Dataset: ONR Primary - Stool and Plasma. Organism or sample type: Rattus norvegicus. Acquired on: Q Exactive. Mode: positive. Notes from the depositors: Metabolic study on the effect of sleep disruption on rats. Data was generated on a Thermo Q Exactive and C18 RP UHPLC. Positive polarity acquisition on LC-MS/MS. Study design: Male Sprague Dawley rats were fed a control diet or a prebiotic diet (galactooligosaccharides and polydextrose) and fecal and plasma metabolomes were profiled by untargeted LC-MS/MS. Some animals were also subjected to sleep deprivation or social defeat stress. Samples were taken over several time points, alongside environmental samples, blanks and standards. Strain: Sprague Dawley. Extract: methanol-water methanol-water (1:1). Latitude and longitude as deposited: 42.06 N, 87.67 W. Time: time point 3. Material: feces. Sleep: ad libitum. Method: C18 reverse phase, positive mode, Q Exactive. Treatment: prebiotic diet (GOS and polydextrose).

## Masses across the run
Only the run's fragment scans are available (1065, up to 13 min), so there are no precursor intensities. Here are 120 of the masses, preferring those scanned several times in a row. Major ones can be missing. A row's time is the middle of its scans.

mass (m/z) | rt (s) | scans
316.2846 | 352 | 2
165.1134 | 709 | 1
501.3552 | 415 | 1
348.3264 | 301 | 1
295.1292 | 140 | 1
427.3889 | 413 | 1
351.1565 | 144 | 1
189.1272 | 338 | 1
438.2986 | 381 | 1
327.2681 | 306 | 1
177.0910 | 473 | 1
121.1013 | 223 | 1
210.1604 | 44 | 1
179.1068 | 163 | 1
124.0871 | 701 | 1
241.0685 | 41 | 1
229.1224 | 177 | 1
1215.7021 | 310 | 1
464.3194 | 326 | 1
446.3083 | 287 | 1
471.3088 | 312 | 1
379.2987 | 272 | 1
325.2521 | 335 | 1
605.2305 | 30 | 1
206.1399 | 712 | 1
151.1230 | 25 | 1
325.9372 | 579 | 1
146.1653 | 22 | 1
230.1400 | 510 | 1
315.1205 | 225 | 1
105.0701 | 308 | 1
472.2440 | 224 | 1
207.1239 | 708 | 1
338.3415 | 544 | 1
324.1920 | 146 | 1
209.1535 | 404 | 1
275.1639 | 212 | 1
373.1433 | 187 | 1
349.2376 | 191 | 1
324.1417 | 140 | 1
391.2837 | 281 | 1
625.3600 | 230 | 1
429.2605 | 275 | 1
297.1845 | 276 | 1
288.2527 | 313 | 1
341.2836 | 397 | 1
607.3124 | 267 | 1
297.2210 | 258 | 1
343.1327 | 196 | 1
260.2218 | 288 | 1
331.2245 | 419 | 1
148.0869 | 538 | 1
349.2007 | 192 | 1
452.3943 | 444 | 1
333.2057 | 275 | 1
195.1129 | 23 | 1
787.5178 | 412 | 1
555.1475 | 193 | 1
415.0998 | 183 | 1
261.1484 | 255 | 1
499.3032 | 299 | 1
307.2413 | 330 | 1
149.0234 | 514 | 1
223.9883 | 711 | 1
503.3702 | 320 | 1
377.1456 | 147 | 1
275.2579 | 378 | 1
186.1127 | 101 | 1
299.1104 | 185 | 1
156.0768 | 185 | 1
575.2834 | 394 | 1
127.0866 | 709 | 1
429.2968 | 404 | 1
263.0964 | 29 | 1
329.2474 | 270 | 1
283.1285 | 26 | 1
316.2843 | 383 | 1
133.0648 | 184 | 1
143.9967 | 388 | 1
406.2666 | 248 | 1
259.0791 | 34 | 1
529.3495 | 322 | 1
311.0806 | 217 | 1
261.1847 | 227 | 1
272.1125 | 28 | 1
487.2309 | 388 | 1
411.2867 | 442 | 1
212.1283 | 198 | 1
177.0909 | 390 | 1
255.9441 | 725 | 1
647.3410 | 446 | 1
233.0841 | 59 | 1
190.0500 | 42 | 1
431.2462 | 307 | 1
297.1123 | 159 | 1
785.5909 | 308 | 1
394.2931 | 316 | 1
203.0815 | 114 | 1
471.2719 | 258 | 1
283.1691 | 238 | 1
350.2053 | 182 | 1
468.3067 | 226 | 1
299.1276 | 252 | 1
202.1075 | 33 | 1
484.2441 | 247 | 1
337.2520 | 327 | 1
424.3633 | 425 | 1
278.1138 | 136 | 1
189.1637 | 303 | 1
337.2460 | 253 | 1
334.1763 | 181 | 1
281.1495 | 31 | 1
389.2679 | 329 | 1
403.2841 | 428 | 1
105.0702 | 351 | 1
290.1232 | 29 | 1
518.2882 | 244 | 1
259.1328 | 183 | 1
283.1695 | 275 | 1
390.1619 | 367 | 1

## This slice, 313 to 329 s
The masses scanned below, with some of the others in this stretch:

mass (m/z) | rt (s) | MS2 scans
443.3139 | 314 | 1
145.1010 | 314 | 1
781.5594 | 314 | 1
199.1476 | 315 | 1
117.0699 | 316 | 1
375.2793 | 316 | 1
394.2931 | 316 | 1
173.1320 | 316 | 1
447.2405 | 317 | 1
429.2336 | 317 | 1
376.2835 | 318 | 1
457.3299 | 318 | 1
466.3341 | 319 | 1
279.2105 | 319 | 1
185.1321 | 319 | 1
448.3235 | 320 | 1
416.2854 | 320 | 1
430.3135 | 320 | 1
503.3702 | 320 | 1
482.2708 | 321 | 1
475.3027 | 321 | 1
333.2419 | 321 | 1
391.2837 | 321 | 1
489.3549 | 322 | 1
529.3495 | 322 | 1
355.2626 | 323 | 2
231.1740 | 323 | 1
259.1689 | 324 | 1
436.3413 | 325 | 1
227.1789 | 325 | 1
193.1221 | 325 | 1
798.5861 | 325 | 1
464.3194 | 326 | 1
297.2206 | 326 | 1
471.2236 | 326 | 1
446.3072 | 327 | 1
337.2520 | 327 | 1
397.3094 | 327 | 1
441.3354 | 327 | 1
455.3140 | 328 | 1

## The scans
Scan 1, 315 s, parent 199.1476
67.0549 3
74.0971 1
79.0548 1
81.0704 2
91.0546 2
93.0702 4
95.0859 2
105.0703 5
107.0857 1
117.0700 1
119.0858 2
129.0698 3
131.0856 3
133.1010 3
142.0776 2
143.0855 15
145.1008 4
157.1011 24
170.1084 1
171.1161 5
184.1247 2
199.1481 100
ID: Ion formula C15H19+; adduct and structure open. Confidence 1.00.
Peak assignments: 67.0549: C5H7+ loss of C10H12 | 79.0548: C6H7+ loss of C9H12 | 81.0704: C6H9+ loss of C9H10 | 91.0546: C7H7+ loss of C8H12 | 93.0702: C7H9+ loss of C8H10 | 95.0859: C7H11+ loss of C8H8 | 105.0703: C8H9+ loss of C7H10 | 107.0857: C8H11+ loss of C7H8 | 117.0700: C9H9+ loss of C6H10 | 119.0858: C9H11+ loss of C6H8 | 129.0698: C10H9+ loss of C5H10 | 131.0856: C10H11+ loss of C5H8 | 133.1010: C10H13+ loss of C5H6 | 143.0855: C11H11+ loss of C4H8 | 145.1008: C11H13+ loss of C4H6 | 157.1011: C12H13+ loss of C3H6 | 171.1161: C13H15+ loss of C2H4 | 199.1481: C15H19+ (precursor)

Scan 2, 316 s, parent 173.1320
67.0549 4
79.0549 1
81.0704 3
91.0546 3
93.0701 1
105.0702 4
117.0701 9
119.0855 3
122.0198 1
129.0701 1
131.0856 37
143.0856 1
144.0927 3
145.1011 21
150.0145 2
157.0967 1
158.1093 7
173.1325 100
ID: Ion formula C13H17+; adduct and structure open. Confidence 1.00.
Peak assignments: 67.0549: C5H7+ loss of C8H10 | 81.0704: C6H9+ loss of C7H8 | 91.0546: C7H7+ loss of C6H10 | 93.0701: C7H9+ loss of C6H8 | 105.0702: C8H9+ loss of C5H8 | 117.0701: C9H9+ loss of C4H8 | 119.0855: C9H11+ loss of C4H6 | 131.0856: C10H11+ loss of C3H6 | 145.1011: C11H13+ loss of C2H4 | 158.1093: C12H14+• | 173.1325: C13H17+ (precursor)
Chance of each structure: 4,6,7-trimethyl-1,2,3,4-tetrahydronaphthalen-1-ol, Cc1cc2c(cc1C)C(O)CCC2C as [M+H-H2O]+ (10%) | 2,2,4,7-tetramethyl-1,3-dihydroinden-1-ol, Cc1ccc(C)c2c1CC(C)(C)C2O as [M+H-H2O]+ (4%) | 1,1,6-Trimethyl-1,2-dihydronaphthalene, Cc1ccc2c(c1)C=CCC2(C)C as [M+H]+ (3%) | other (83%)

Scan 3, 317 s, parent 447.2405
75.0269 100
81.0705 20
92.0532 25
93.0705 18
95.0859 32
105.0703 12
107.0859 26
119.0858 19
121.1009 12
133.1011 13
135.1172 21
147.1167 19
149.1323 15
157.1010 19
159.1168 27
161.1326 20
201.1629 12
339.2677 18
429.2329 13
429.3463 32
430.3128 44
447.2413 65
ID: By mass alone: 161.1326 C12H17+, 159.1168 C12H15+, 157.1010 C12H13+, 149.1323 C11H17+, 147.1167 C11H15+, 135.1172 C10H15+, 133.1011 C10H13+, 121.1009 C9H13+, 119.0858 C9H11+, 107.0859 C8H11+, 105.0703 C8H9+, 95.0859 C7H11+, 93.0705 C7H9+, 81.0705 C6H9+. No confident formula. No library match.

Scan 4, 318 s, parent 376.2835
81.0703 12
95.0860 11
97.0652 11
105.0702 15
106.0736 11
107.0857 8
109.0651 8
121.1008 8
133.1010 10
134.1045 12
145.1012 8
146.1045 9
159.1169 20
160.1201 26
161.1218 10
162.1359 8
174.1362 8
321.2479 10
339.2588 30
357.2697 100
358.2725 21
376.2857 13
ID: Ion formula probably C23H38NO3+.

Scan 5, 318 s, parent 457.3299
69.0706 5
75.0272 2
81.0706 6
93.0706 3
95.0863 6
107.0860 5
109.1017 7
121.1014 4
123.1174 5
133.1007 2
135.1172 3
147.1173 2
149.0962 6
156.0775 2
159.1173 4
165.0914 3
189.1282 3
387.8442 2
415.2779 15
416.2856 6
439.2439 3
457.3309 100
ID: Ion formula probably C29H45O4+. A better scan would help confirm this. Confidence 0.89.
Peak assignments: 69.0706: C5H9+ | 81.0706: C6H9+ | 93.0706: C7H9+ | 95.0863: C7H11+ | 107.0860: C8H11+ | 109.1017: C8H13+ | 121.1014: C9H13+ | 123.1174: C9H15+ | 133.1007: C10H13+ | 135.1172: C10H15+ | 147.1173: C11H15+ | 149.0962: C10H13O+ | 159.1173: C12H15+ | 165.0914: C10H13O2+ | 189.1282: C13H17O+ | 457.3309: C29H45O4+ (precursor)

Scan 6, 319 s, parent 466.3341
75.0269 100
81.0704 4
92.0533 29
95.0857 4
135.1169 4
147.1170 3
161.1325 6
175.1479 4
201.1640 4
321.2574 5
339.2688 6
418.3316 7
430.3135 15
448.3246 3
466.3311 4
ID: Tentatively CSCCNC(=O)CCC(C)C1CCC2C3CCC4CC(O)CCC4(C)C3CC(O)C12C or a related isomer (C27H47NO3S, [M+H]+). Confidence 0.52. Class: Steroids and steroid derivatives.
Peak assignments: 75.0269: C3H7S+ | 81.0704: C6H9+ | 92.0533: C3H10NS+ | 95.0857: C7H11+ | 161.1325: C12H17+ | 201.1640: C15H21+ | 321.2574: C24H33+ | 339.2688: C24H35O+ | 418.3316: C26H44NO3+ loss of CH4S | 430.3135: C27H44NOS+ loss of 2 H2O | 466.3311: C27H48NO3S+ (precursor)
Chance of each structure for C27H47NO3S [M+H]+: CSCCNC(=O)CCC(C)C1CCC2C3CCC4CC(O)CCC4(C)C3CC(O)C12C (31%) | CSCCNC(=O)CCC(C)C1CCC2C3C(O)CC4CC(O)CCC4(C)C3CCC12C (19%) | other (50%)

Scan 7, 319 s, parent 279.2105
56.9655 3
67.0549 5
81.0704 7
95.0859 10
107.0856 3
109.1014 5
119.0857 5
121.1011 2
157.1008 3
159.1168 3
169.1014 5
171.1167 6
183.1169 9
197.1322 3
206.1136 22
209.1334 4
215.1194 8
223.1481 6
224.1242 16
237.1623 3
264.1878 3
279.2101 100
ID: Ion formula probably C21H27+. Possibly formed in the source. Confidence 0.87.
Peak assignments: 67.0549: C5H7+ | 81.0704: C6H9+ loss of C15H18 | 95.0859: C7H11+ loss of C14H16 | 107.0856: C8H11+ loss of C13H16 | 109.1014: C8H13+ loss of C13H14 | 119.0857: C9H11+ loss of C12H16 | 121.1011: C9H13+ loss of C12H14 | 157.1008: C12H13+ loss of C9H14 | 159.1168: C12H15+ loss of C9H12 | 169.1014: C13H13+ loss of C8H14 | 171.1167: C13H15+ loss of C8H12 | 183.1169: C14H15+ loss of C7H12 | 197.1322: C15H17+ loss of C6H10 | 209.1334: C16H17+ loss of C5H10 | 223.1481: C17H19+ loss of C4H8 | 264.1878: C20H24+• | 279.2101: C21H27+ (precursor)

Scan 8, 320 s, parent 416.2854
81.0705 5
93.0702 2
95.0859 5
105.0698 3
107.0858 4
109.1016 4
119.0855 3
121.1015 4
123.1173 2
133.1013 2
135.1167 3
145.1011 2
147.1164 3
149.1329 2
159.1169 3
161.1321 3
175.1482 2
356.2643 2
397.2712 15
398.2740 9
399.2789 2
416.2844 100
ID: Precursor loses C2H4O2 to 356.2643. By mass alone: 161.1321 C12H17+, 159.1169 C12H15+, 149.1329 C11H17+, 147.1164 C11H15+, 145.1011 C11H13+, 135.1167 C10H15+, 133.1013 C10H13+, 123.1173 C9H15+, 121.1015 C9H13+, 119.0855 C9H11+, 109.1016 C8H13+, 107.0858 C8H11+, 105.0698 C8H9+, 95.0859 C7H11+, 93.0702 C7H9+, 81.0705 C6H9+. No confident formula. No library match.

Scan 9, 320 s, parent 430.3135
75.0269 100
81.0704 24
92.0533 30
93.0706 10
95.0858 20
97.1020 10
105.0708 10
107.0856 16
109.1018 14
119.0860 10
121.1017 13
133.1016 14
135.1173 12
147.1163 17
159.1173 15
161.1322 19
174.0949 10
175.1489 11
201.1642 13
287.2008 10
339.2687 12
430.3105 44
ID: Comes out with scan 6, and the two masses fit one molecule, C27H47NO3S, as [M+H]+ there and [M+H-2H2O]+ here. So this ion is probably C27H44NOS+.
Peak assignments: 75.0269: C3H7S+ | 81.0704: C6H9+ | 92.0533: C3H10NS+ | 93.0706: C7H9+ | 95.0858: C7H11+ | 97.1020: C7H13+ | 105.0708: C8H9+ | 107.0856: C8H11+ | 109.1018: C8H13+ | 119.0860: C9H11+ | 121.1017: C9H13+ | 133.1016: C10H13+ | 135.1173: C10H15+ | 147.1163: C11H15+ | 159.1173: C12H15+ | 161.1322: C12H17+ | 174.0949: C8H16NOS+ | 175.1489: C13H19+ | 201.1642: C15H21+ | 339.2687: C24H35O+ loss of C3H9NS | 430.3105: C27H44NOS+ (precursor)

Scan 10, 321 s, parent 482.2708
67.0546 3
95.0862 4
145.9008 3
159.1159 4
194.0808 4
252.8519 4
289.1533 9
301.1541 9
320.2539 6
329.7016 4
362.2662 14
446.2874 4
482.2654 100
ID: By mass alone: 95.0862 C7H11+, 67.0546 C5H7+. No confident formula. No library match.

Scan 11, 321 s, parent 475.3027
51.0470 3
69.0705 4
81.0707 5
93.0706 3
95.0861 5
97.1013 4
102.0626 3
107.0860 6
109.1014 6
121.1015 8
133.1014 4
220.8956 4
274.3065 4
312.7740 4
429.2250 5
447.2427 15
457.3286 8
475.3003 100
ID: By mass alone: 133.1014 C10H13+, 121.1015 C9H13+, 109.1014 C8H13+, 107.0860 C8H11+, 97.1013 C7H13+, 95.0861 C7H11+, 93.0706 C7H9+, 69.0705 C5H9+. No confident formula. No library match.

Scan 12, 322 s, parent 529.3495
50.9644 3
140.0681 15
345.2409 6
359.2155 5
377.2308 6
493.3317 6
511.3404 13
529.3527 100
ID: Ion formula C30H50NaO6+; adduct and structure open. A better scan would help confirm this.

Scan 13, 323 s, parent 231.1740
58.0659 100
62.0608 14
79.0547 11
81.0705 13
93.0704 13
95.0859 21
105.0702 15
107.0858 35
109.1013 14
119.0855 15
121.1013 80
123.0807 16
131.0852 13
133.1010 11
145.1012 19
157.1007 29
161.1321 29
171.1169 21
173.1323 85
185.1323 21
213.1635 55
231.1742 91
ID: Ion formula C16H23O+; adduct and structure open. Confidence 1.00.
Peak assignments: 79.0547: C6H7+ loss of C10H16O | 81.0705: C6H9+ loss of C10H14O | 93.0704: C7H9+ loss of C9H14O | 95.0859: C7H11+ loss of C9H12O | 105.0702: C8H9+ loss of C8H14O | 107.0858: C8H11+ loss of C8H12O | 109.1013: C8H13+ loss of C8H10O | 119.0855: C9H11+ loss of C7H12O | 121.1013: C9H13+ loss of C7H10O | 123.0807: C8H11O+ loss of C8H12 | 131.0852: C10H11+ loss of C6H12O | 133.1010: C10H13+ loss of C6H10O | 145.1012: C11H13+ loss of C5H10O | 157.1007: C12H13+ loss of C4H10O | 161.1321: C12H17+ loss of C4H6O | 171.1169: C13H15+ loss of C3H8O | 173.1323: C13H17+ loss of C3H6O | 185.1323: C14H17+ loss of C2H6O | 213.1635: C16H21+ loss of H2O | 231.1742: C16H23O+ (precursor)

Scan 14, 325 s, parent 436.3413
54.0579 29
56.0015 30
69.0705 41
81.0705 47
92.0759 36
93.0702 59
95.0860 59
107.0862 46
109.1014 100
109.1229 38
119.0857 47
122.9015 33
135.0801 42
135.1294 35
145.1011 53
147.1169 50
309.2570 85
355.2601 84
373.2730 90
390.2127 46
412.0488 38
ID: C26H46NO4+; most likely C26H42O4 as [M+NH4]+. No structure assigned. Confidence 0.82.
Peak assignments: 69.0705: C5H9+ | 81.0705: C6H9+ | 93.0702: C7H9+ | 95.0860: C7H11+ | 107.0862: C8H11+ | 109.1014: C8H13+ | 119.0857: C9H11+ | 135.0801: C9H11O+ | 145.1011: C11H13+ | 147.1169: C11H15+ | 309.2570: C23H33+ | 373.2730: C24H37O3+
Chance of each structure for C26H42O4 [M+NH4]+: Maxacalcitol, C=C1C(=CC=C2CCCC3(C)C2CCC3C(C)OCCC(C)(C)O)CC(O)CC1O (33%) | C=C1C(=CC=C2CCCC3(C)C2CCC3C(C)COCC(C)(C)O)CC(O)CC1O (5%) | other (62%)

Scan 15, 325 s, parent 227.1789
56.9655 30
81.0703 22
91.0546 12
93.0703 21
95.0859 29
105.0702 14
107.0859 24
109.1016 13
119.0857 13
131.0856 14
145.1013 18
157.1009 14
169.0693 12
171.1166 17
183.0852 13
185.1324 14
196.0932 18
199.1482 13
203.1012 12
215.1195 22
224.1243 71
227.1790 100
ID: Ion formula probably C17H23+. Confidence 0.65.
Peak assignments: 81.0703: C6H9+ loss of C11H14 | 91.0546: C7H7+ loss of C10H16 | 93.0703: C7H9+ loss of C10H14 | 95.0859: C7H11+ loss of C10H12 | 105.0702: C8H9+ loss of C9H14 | 107.0859: C8H11+ loss of C9H12 | 109.1016: C8H13+ loss of C9H10 | 119.0857: C9H11+ loss of C8H12 | 131.0856: C10H11+ loss of C7H12 | 145.1013: C11H13+ loss of C6H10 | 157.1009: C12H13+ loss of C5H10 | 171.1166: C13H15+ loss of C4H8 | 185.1324: C14H17+ loss of C3H6 | 199.1482: C15H19+ loss of C2H4 | 227.1790: C17H23+ (precursor)

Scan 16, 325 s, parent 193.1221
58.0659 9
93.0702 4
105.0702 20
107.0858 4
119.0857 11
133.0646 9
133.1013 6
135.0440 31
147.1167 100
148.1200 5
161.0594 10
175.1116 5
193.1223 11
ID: C12H17O2+; most likely C12H16O2 as [M+H]+. No structure assigned. Confidence 0.95.
Peak assignments: 93.0702: C7H9+ loss of C5H8O2 | 105.0702: C8H9+ loss of C4H8O2 | 119.0857: C9H11+ loss of C3H6O2 | 133.0646: C9H9O+ loss of C3H8O | 133.1013: C10H13+ loss of C2H4O2 | 135.0440: C8H7O2+ loss of C4H10 | 147.1167: C11H15+ loss of CH2O2 | 175.1116: C12H15O+ loss of H2O | 193.1223: C12H17O2+ (precursor)
Chance of each structure for C12H16O2 [M+H]+: Senkyunolide A, CCCCC1OC(=O)C2=C1CCC=C2 (37%) | 5-methyl-2-oxatricyclo[6.3.1.04,12]dodec-7-en-3-one, CC1CC=C2CCCC3OC(=O)C1C23 (8%) | CCC1(C)C2OC(=O)C3C=CCCC321 (3%) | other (52%)

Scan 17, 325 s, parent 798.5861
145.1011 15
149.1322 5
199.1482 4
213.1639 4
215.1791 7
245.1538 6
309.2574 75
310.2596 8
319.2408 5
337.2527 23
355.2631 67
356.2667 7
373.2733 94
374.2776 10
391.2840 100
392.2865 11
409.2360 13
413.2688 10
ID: Ion formula probably C48H80NO8+. This ion alone may not settle the call. Confidence 0.88.
Peak assignments: 145.1011: C11H13+ | 149.1322: C11H17+ | 215.1791: C16H23+ | 245.1538: C16H21O2+ | 309.2574: C23H33+ | 337.2527: C24H33O+ | 355.2631: C24H35O2+ | 373.2733: C24H37O3+ | 391.2840: C24H39O4+ | 413.2688: C26H37O4+

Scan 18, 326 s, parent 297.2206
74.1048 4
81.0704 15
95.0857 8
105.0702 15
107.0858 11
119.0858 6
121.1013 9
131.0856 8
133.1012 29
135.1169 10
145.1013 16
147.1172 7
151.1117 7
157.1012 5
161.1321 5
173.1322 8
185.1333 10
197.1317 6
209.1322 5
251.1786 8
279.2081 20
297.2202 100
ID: Ion formula probably C21H29O+. Confidence 0.77.
Peak assignments: 81.0704: C6H9+ | 95.0857: C7H11+ | 105.0702: C8H9+ loss of C13H20O | 107.0858: C8H11+ loss of C13H18O | 119.0858: C9H11+ loss of C12H18O | 121.1013: C9H13+ loss of C12H16O | 131.0856: C10H11+ loss of C11H18O | 133.1012: C10H13+ loss of C11H16O | 135.1169: C10H15+ loss of C11H14O | 145.1013: C11H13+ loss of C10H16O | 147.1172: C11H15+ loss of C10H14O | 151.1117: C10H15O+ loss of C11H14 | 157.1012: C12H13+ loss of C9H16O | 161.1321: C12H17+ loss of C9H12O | 173.1322: C13H17+ loss of C8H12O | 185.1333: C14H17+ loss of C7H12O | 197.1317: C15H17+ loss of C6H12O | 209.1322: C16H17+ loss of C5H12O | 297.2202: C21H29O+ (precursor)

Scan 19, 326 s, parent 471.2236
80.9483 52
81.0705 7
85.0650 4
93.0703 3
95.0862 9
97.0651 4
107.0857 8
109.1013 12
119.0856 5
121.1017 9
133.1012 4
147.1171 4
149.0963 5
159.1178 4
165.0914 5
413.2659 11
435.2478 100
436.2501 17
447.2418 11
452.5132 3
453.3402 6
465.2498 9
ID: Precursor loses HCl to 435.2478. By mass alone: 121.1017 C9H13+, 109.1013 C8H13+, 107.0857 C8H11+, 95.0862 C7H11+, 81.0705 C6H9+. No confident formula. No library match.

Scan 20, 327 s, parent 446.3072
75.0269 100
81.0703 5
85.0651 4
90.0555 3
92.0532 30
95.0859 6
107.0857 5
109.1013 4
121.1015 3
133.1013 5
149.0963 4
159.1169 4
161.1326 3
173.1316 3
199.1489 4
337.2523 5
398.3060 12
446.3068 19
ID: Ion formula probably C27H44NO2S+. Confidence 0.72.
Peak assignments: 75.0269: C3H7S+ | 81.0703: C6H9+ | 92.0532: C3H10NS+ | 95.0859: C7H11+ | 107.0857: C8H11+ | 109.1013: C8H13+ | 133.1013: C10H13+ | 149.0963: C10H13O+ | 159.1169: C12H15+ | 337.2523: C24H33O+ | 398.3060: C26H40NO2+ loss of CH4S | 446.3068: C27H44NO2S+ (precursor)
Chance of each structure: CSCCNC(=O)CCC(C)C1CCC2C3C(O)C(O)C4CC(O)CCC4(C)C3CCC12C as [M+H-2H2O]+ (17%) | CSCCNC(=O)CCC(C)C1CCC2C3C(O)CC4CC(=O)CCC4(C)C3CCC12C as [M+H-H2O]+ (in silico) (6%) | other (77%)

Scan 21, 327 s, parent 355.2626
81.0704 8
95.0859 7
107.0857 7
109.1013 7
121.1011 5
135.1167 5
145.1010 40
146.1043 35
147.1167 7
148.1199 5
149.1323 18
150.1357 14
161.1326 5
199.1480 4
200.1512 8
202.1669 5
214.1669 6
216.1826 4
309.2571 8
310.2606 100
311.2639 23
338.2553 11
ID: Ion formula probably C24H35O2+. Much of the strong signal is not assigned to this ion.

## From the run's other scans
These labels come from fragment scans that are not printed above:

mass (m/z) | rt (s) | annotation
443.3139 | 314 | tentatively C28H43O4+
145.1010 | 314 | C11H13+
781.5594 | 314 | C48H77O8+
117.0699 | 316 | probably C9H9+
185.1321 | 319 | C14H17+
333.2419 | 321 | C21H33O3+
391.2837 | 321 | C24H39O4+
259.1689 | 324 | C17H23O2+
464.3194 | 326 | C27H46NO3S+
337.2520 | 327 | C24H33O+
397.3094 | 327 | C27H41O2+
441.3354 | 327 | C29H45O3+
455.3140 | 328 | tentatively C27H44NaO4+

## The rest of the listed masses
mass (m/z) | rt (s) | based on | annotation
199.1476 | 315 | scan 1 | C15H19+
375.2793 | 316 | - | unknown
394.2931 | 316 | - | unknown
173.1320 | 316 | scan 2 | C13H17+
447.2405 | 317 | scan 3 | unknown
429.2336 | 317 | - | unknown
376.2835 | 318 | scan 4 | tentatively C23H38NO3+
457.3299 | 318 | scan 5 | tentatively C29H45O4+
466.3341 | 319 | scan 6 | tentatively CSCCNC(=O)CCC(C)C1CCC2C3CCC4CC(O)CCC4(C)C3CC(O)C12C or an isomer, C27H47NO3S [M+H]+
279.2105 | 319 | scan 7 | tentatively C21H27+
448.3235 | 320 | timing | probably [M+H-H2O]+ of the molecule that gives 466.3341 (C27H47NO3S)
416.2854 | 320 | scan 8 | unknown
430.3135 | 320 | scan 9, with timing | probably [M+H-2H2O]+ of the molecule that gives 466.3341 (C27H47NO3S)
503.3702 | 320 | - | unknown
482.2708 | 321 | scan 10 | unknown
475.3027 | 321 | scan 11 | unknown
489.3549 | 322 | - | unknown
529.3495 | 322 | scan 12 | probably C30H50NaO6+
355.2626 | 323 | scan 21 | tentatively C24H35O2+ (the spectrum may be mixed)
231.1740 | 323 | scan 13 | C16H23O+
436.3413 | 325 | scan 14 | probably C26H42O4 [M+NH4]+
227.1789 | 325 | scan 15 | tentatively C17H23+
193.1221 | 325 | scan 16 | probably C12H16O2 [M+H]+
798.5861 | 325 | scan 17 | tentatively C48H80NO8+
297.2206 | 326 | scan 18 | tentatively C21H29O+
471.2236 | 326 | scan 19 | unknown
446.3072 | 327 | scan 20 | tentatively C27H44NO2S+

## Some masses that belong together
- At 319 s, 3 masses probably come from one molecule, tentatively CSCCNC(=O)CCC(C)C1CCC2C3CCC4CC(O)CCC4(C)C3CC(O)C12C or an isomer (C27H47NO3S): 466.3341 [M+H]+, 448.3235 [M+H-H2O]+ and 430.3135 [M+H-2H2O]+.